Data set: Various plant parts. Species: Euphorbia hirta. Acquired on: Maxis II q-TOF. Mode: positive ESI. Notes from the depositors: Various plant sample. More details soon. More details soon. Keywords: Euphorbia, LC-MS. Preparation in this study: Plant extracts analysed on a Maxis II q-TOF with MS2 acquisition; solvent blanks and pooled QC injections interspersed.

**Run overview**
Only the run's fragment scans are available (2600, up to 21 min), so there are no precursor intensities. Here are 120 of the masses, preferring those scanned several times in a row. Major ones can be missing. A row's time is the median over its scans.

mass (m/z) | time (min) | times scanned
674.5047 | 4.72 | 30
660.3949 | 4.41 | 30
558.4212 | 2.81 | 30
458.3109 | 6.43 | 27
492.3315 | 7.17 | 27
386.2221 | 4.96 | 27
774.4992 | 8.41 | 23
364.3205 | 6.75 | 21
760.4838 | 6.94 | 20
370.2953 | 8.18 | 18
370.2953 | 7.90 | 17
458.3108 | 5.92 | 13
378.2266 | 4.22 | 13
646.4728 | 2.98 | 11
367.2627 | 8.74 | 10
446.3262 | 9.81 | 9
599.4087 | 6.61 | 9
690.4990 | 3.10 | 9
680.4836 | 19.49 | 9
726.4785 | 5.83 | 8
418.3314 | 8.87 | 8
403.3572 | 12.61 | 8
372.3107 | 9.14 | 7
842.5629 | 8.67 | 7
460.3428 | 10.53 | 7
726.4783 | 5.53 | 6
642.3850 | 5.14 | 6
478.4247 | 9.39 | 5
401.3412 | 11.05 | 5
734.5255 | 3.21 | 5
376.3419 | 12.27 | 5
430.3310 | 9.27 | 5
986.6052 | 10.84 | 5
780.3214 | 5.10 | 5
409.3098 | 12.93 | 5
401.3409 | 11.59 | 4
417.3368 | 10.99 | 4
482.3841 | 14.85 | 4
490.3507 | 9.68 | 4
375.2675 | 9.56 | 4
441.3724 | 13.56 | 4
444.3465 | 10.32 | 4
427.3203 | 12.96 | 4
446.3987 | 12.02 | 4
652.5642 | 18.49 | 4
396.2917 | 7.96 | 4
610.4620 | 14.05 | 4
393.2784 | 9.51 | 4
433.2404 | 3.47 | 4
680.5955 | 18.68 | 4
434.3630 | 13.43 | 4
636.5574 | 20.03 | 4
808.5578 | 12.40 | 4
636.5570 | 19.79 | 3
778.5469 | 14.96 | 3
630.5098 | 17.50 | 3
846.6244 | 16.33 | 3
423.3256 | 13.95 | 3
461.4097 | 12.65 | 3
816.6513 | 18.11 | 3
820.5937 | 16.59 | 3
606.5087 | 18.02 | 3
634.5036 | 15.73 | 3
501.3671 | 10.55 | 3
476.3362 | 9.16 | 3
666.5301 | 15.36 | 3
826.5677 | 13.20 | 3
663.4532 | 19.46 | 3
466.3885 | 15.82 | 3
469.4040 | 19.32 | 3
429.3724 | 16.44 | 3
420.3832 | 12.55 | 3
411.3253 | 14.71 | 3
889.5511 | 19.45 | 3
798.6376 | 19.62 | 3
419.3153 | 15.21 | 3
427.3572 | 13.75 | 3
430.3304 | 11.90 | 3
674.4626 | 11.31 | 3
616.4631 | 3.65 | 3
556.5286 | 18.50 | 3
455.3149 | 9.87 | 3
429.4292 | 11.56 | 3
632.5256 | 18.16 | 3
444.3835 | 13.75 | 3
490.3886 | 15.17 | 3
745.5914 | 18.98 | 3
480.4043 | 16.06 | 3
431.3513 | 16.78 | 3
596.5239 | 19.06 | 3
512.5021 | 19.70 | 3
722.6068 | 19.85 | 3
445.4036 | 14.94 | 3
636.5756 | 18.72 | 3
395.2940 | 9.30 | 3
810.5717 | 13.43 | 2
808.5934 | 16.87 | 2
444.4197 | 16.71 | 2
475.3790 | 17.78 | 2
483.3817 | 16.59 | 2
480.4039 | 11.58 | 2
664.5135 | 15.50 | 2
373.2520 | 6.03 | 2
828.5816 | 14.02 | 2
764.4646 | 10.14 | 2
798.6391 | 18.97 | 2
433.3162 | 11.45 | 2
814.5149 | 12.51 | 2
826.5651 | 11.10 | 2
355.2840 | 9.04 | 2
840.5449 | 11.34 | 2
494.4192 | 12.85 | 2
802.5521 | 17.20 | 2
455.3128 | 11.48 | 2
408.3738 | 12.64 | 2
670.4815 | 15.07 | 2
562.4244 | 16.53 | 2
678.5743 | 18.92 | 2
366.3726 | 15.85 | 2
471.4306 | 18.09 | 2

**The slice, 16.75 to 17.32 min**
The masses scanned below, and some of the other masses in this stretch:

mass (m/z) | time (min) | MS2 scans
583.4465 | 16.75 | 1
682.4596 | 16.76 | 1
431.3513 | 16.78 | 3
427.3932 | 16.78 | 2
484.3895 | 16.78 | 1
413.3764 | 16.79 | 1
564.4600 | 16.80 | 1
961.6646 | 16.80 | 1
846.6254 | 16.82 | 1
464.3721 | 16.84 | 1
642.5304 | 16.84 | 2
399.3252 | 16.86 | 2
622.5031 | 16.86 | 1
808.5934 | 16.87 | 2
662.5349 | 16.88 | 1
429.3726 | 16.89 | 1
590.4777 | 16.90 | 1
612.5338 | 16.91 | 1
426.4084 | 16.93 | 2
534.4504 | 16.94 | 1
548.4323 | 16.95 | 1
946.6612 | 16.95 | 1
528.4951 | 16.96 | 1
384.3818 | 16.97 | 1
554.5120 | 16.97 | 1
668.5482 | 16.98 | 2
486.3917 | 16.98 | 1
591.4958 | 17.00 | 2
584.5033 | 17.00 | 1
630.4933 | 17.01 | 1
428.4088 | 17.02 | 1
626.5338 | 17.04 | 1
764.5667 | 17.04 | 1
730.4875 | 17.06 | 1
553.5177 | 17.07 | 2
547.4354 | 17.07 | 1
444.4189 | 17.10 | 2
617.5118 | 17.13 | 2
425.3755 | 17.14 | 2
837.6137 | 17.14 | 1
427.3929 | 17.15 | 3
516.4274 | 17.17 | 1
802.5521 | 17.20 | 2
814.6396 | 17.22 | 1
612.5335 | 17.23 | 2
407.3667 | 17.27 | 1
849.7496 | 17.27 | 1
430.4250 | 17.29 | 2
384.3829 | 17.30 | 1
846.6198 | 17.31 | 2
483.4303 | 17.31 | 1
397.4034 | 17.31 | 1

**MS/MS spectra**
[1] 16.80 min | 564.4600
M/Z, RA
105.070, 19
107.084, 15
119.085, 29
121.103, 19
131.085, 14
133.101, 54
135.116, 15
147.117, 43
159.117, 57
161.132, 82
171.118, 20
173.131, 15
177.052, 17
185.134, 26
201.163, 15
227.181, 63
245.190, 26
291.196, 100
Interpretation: Likely formula C34H58O5 ([M+NH4]+, ion C34H62NO5+). A better scan would help confirm this. Estimated probability 0.84.
Peak formulas, by exact mass:
291.196 C18H27O3+
245.190 C17H25O+
201.163 C15H21+
173.131 C13H17+
159.117 C12H15+
147.117 C11H15+
131.085 C10H11+
119.085 C9H11+
105.070 C8H9+

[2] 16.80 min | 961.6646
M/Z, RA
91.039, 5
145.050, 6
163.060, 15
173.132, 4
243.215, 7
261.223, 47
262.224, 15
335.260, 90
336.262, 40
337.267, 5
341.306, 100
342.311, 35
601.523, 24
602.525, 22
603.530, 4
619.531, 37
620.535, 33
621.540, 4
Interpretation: Small ions: 163.060 C6H11O5+, 91.039 C3H7O3+. No confident formula. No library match.

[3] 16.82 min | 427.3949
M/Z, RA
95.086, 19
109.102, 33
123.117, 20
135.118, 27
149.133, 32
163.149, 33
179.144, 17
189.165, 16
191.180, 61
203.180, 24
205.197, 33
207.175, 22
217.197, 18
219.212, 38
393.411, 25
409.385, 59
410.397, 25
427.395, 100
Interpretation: Small ions: 95.086 C7H11+. No confident formula. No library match.

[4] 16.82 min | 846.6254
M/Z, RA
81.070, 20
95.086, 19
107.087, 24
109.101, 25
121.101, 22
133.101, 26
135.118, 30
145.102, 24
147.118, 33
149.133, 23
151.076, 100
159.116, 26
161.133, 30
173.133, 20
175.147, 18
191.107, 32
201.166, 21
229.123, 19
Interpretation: Small ions: 173.133 C13H17+, 159.116 C12H15+, 109.101 C8H13+, 95.086 C7H11+, 81.070 C6H9+. No confident formula. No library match.

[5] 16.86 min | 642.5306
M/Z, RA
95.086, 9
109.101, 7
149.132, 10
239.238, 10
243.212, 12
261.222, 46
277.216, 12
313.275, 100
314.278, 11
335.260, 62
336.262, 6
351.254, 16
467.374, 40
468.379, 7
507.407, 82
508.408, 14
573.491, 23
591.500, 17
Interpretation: Tentative composition C37H72NO7+. A better scan would help confirm this. Estimated probability 0.75.
Peak formulas, by exact mass:
351.254 C24H33NO+•
335.260 C24H33N+•
313.275 C22H35N+•
277.216 C18H29O2+
261.222 C18H29O+
109.101 C8H13+
95.086 C7H11+

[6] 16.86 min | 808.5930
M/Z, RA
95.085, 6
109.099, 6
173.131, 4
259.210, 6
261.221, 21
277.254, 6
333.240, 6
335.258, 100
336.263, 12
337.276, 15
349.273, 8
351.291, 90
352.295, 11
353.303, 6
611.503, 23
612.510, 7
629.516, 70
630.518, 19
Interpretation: Precursor ion composition C46H82NO10+; no structure assigned.
Peak formulas, by exact mass:
629.516 C43H67NO2+•
611.503 C40H67O4+
353.303 C22H41O3+
351.291 C25H37N+•
349.273 C22H37O3+
337.276 C24H35N+•
335.258 C21H35O3+
261.221 C18H29O+
173.131 C13H17+
95.085 C7H11+

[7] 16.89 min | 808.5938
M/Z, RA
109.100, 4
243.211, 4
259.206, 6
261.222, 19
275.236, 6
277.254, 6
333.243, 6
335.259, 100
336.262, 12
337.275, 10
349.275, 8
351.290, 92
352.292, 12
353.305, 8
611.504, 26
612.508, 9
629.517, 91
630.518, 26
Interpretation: Level 4: C46H82NO10+.
Peak formulas, by exact mass:
629.517 C43H67NO2+•
611.504 C40H67O4+
353.305 C22H41O3+
351.290 C25H37N+•
337.275 C24H35N+•
335.259 C24H33N+•
333.243 C21H33O3+
275.236 C19H31O+
109.100 C8H13+

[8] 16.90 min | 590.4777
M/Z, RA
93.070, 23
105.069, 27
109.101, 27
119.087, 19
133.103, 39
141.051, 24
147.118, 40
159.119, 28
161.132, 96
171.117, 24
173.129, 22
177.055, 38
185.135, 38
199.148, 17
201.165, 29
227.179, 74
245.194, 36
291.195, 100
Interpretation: Tentative composition C36H64NO5+. Estimated probability 0.84.
Peak formulas, by exact mass:
291.195 C18H27O3+
227.179 C17H23+
199.148 C15H19+
177.055 C10H9O3+
171.117 C13H15+
109.101 C8H13+
105.069 C8H9+
93.070 C7H9+

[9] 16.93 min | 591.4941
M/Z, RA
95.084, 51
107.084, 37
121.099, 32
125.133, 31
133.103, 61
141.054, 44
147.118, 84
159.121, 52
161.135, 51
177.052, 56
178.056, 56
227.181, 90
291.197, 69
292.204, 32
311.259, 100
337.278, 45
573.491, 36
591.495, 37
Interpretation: No confident formula. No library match.

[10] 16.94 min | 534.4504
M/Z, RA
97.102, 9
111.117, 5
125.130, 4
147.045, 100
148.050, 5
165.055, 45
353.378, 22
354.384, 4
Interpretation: Likely formula C33H56O4 ([M+NH4]+, ion C33H60NO4+). Estimated probability 0.96.
Peak formulas, by exact mass:
353.378 C24H49O+
165.055 C9H9O3+
147.045 C9H7O2+
111.117 C8H15+
97.102 C7H13+

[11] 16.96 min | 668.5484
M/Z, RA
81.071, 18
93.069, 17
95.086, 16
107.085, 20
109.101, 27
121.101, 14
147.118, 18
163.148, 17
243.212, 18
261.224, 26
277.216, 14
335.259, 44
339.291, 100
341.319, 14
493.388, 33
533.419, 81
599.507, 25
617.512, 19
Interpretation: Tentative composition C39H74NO7+. Estimated probability 0.73.
Peak formulas, by exact mass:
493.388 C30H53O5+
341.319 C25H41+
339.291 C24H37N+•
335.259 C24H33N+•
277.216 C18H29O2+
163.148 C12H19+
109.101 C8H13+
107.085 C8H11+
95.086 C7H11+
93.069 C7H9+

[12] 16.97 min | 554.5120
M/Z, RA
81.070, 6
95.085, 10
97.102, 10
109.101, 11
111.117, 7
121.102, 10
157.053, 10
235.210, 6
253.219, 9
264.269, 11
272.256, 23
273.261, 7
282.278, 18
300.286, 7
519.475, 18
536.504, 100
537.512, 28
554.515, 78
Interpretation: Tentative composition C34H68NO4+. Estimated probability 0.59. Class: Sphingolipids.
Peak formulas, by exact mass:
554.515 C34H68NO4+ precursor
536.504 C34H66NO3+
519.475 C34H63O3+
282.278 C18H36NO+
264.269 C18H34N+
111.117 C8H15+
109.101 C8H13+
97.102 C7H13+
95.085 C7H11+
81.070 C6H9+

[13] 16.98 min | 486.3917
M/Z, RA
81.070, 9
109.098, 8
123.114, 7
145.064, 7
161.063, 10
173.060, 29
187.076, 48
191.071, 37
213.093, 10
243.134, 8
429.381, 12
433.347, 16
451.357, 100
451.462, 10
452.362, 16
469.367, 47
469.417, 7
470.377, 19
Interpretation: Ion formula C29H53NNaO3+; adduct and structure open. This ion alone may not settle the call.

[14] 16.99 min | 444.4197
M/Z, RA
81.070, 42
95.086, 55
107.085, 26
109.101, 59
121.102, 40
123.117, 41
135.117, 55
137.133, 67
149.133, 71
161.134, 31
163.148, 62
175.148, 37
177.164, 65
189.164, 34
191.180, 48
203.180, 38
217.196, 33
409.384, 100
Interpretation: Likely formula C30H50O ([M+NH4]+, ion C30H54NO+). Estimated probability 0.87.
Peak formulas, by exact mass:
191.180 C14H23+
177.164 C13H21+
175.148 C13H19+
163.148 C12H19+
137.133 C10H17+
109.101 C8H13+
107.085 C8H11+
95.086 C7H11+
81.070 C6H9+

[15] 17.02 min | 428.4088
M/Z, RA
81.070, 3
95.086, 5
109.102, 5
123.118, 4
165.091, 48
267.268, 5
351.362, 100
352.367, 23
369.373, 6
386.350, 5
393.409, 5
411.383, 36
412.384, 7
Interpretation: Ion formula C26H54NO3+; adduct and structure open. Estimated probability 0.96.
Peak formulas, by exact mass:
411.383 C26H51O3+
369.373 C24H49O2+
351.362 C24H47O+
267.268 C18H35O+
95.086 C7H11+

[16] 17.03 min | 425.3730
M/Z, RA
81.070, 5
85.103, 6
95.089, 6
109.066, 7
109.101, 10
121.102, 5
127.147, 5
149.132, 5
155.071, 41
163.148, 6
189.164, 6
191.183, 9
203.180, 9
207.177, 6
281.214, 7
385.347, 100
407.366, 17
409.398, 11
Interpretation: Small ions: 163.148 C12H19+, 109.101 C8H13+. No confident formula. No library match.

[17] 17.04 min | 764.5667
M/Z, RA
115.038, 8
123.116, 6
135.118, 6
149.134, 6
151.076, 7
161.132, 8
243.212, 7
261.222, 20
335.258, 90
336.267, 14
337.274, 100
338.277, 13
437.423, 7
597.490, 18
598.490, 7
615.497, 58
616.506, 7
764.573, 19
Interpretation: Tentative composition C44H78NO9+. Estimated probability 0.82.
Peak formulas, by exact mass:
764.573 C44H78NO9+ precursor
616.506 C42H66NO2+
615.497 C39H67O5+
597.490 C42H63NO+•
337.274 C24H35N+•
336.267 C24H34N+
335.258 C21H35O3+
151.076 C9H11O2+
115.038 C5H7O3+

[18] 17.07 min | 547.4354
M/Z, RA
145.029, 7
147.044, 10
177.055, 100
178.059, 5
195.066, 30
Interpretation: Ion formula C34H59O5+; adduct and structure open. Estimated probability 0.99.
Peak formulas, by exact mass:
177.055 C10H9O3+
147.044 C9H7O2+
145.029 C9H5O2+

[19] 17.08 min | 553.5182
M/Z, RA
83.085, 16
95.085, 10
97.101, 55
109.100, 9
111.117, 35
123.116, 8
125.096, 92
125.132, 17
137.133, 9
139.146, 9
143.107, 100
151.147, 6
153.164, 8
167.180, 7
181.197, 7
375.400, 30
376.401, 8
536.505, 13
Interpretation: Tentative composition C35H69O4+. Estimated probability 0.59.
Peak formulas, by exact mass:
153.164 C11H21+
143.107 C8H15O2+
137.133 C10H17+
125.132 C9H17+
125.096 C8H13O+
111.117 C8H15+
109.100 C8H13+
97.101 C7H13+
95.085 C7H11+
83.085 C6H11+

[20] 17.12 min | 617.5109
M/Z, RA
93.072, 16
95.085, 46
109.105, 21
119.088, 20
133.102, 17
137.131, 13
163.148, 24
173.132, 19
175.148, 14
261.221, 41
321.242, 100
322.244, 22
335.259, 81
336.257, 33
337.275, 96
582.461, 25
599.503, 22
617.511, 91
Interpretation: Tentative composition C39H69O5+.

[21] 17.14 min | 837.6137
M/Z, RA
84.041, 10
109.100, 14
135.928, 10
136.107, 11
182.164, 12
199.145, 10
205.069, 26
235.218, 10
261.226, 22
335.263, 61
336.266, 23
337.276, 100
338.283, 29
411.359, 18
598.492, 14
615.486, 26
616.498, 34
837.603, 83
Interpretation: Small ions: 109.100 C8H13+. No confident formula. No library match.

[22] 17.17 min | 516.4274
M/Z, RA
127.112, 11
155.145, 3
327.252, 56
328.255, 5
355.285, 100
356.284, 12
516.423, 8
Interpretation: Likely formula C29H54O6 ([M+NH4]+, ion C29H58NO6+). Estimated probability 0.99.
Peak formulas, by exact mass:
516.423 C29H58NO6+ precursor
355.285 C21H39O4+
327.252 C19H35O4+
127.112 C8H15O+

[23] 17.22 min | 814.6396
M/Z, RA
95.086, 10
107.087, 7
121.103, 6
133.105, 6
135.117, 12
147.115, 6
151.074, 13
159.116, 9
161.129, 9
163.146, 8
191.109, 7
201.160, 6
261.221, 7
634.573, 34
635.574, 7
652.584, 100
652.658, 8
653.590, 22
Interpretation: Mass differences fit C6H10O5 to 652.584, C6H12O6 to 634.573. No confident formula. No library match.

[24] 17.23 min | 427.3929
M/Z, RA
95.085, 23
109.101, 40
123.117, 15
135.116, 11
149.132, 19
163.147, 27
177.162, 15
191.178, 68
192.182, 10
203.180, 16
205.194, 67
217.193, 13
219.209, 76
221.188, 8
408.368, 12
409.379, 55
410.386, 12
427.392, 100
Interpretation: Tentative composition C30H51O+. A better scan would help confirm this. Estimated probability 0.83.
Peak formulas, by exact mass:
427.392 C30H51O+ precursor
219.209 C16H27+
205.194 C15H25+
203.180 C15H23+
109.101 C8H13+
95.085 C7H11+

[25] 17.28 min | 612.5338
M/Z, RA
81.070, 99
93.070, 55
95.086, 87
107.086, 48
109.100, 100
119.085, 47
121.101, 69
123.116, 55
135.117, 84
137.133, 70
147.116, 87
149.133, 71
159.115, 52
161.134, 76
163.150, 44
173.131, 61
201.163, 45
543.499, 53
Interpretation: Tentative composition C40H70NO3+. Estimated probability 0.81.
Peak formulas, by exact mass:
543.499 C36H65NO2+•
201.163 C15H21+
173.131 C13H17+
147.116 C11H15+
119.085 C9H11+
109.100 C8H13+
107.086 C8H11+
95.086 C7H11+
93.070 C7H9+
81.070 C6H9+

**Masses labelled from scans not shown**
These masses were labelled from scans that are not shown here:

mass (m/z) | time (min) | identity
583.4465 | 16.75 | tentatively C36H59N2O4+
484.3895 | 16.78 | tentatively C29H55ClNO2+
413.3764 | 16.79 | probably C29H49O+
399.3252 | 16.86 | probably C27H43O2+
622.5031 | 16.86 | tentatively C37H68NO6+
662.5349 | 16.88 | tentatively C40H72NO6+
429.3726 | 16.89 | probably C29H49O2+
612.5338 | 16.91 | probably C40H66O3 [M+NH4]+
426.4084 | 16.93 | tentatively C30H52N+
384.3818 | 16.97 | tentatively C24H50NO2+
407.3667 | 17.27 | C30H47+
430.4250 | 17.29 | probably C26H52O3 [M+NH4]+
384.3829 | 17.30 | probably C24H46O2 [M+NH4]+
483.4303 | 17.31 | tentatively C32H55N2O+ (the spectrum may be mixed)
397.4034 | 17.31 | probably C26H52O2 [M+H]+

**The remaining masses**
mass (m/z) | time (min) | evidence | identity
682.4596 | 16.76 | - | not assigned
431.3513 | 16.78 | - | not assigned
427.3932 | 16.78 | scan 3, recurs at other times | not assigned (perhaps background, or a peak's tail)
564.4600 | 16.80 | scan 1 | probably C34H58O5 [M+NH4]+
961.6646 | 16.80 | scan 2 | not assigned
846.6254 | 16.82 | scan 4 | not assigned
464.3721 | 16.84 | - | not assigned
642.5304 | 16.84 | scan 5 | tentatively C37H72NO7+
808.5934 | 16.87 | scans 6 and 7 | C46H82NO10+
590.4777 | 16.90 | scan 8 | tentatively C36H64NO5+
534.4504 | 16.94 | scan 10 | probably C33H56O4 [M+NH4]+
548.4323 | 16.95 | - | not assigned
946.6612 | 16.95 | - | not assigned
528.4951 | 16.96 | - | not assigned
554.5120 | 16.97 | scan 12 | tentatively C34H68NO4+
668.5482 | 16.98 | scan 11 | tentatively C39H74NO7+
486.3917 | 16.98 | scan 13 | probably C29H53NNaO3+
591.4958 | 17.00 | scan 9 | not assigned
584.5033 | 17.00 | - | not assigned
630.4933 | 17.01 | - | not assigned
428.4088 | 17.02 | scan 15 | C26H54NO3+
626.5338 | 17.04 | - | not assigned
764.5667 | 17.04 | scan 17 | tentatively C44H78NO9+
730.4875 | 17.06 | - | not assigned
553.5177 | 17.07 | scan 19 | tentatively C35H69O4+
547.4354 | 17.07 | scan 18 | C34H59O5+
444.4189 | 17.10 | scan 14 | probably C30H50O [M+NH4]+
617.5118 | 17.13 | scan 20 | tentatively C39H69O5+
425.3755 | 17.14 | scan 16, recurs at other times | not assigned (perhaps background, or a peak's tail)
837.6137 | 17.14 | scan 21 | not assigned
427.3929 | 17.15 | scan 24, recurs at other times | tentatively C30H51O+ (perhaps background, or a peak's tail)
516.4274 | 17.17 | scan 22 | probably C29H54O6 [M+NH4]+
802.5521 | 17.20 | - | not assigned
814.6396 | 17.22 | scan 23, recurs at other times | not assigned (perhaps background, or a peak's tail)
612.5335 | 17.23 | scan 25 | tentatively C40H70NO3+
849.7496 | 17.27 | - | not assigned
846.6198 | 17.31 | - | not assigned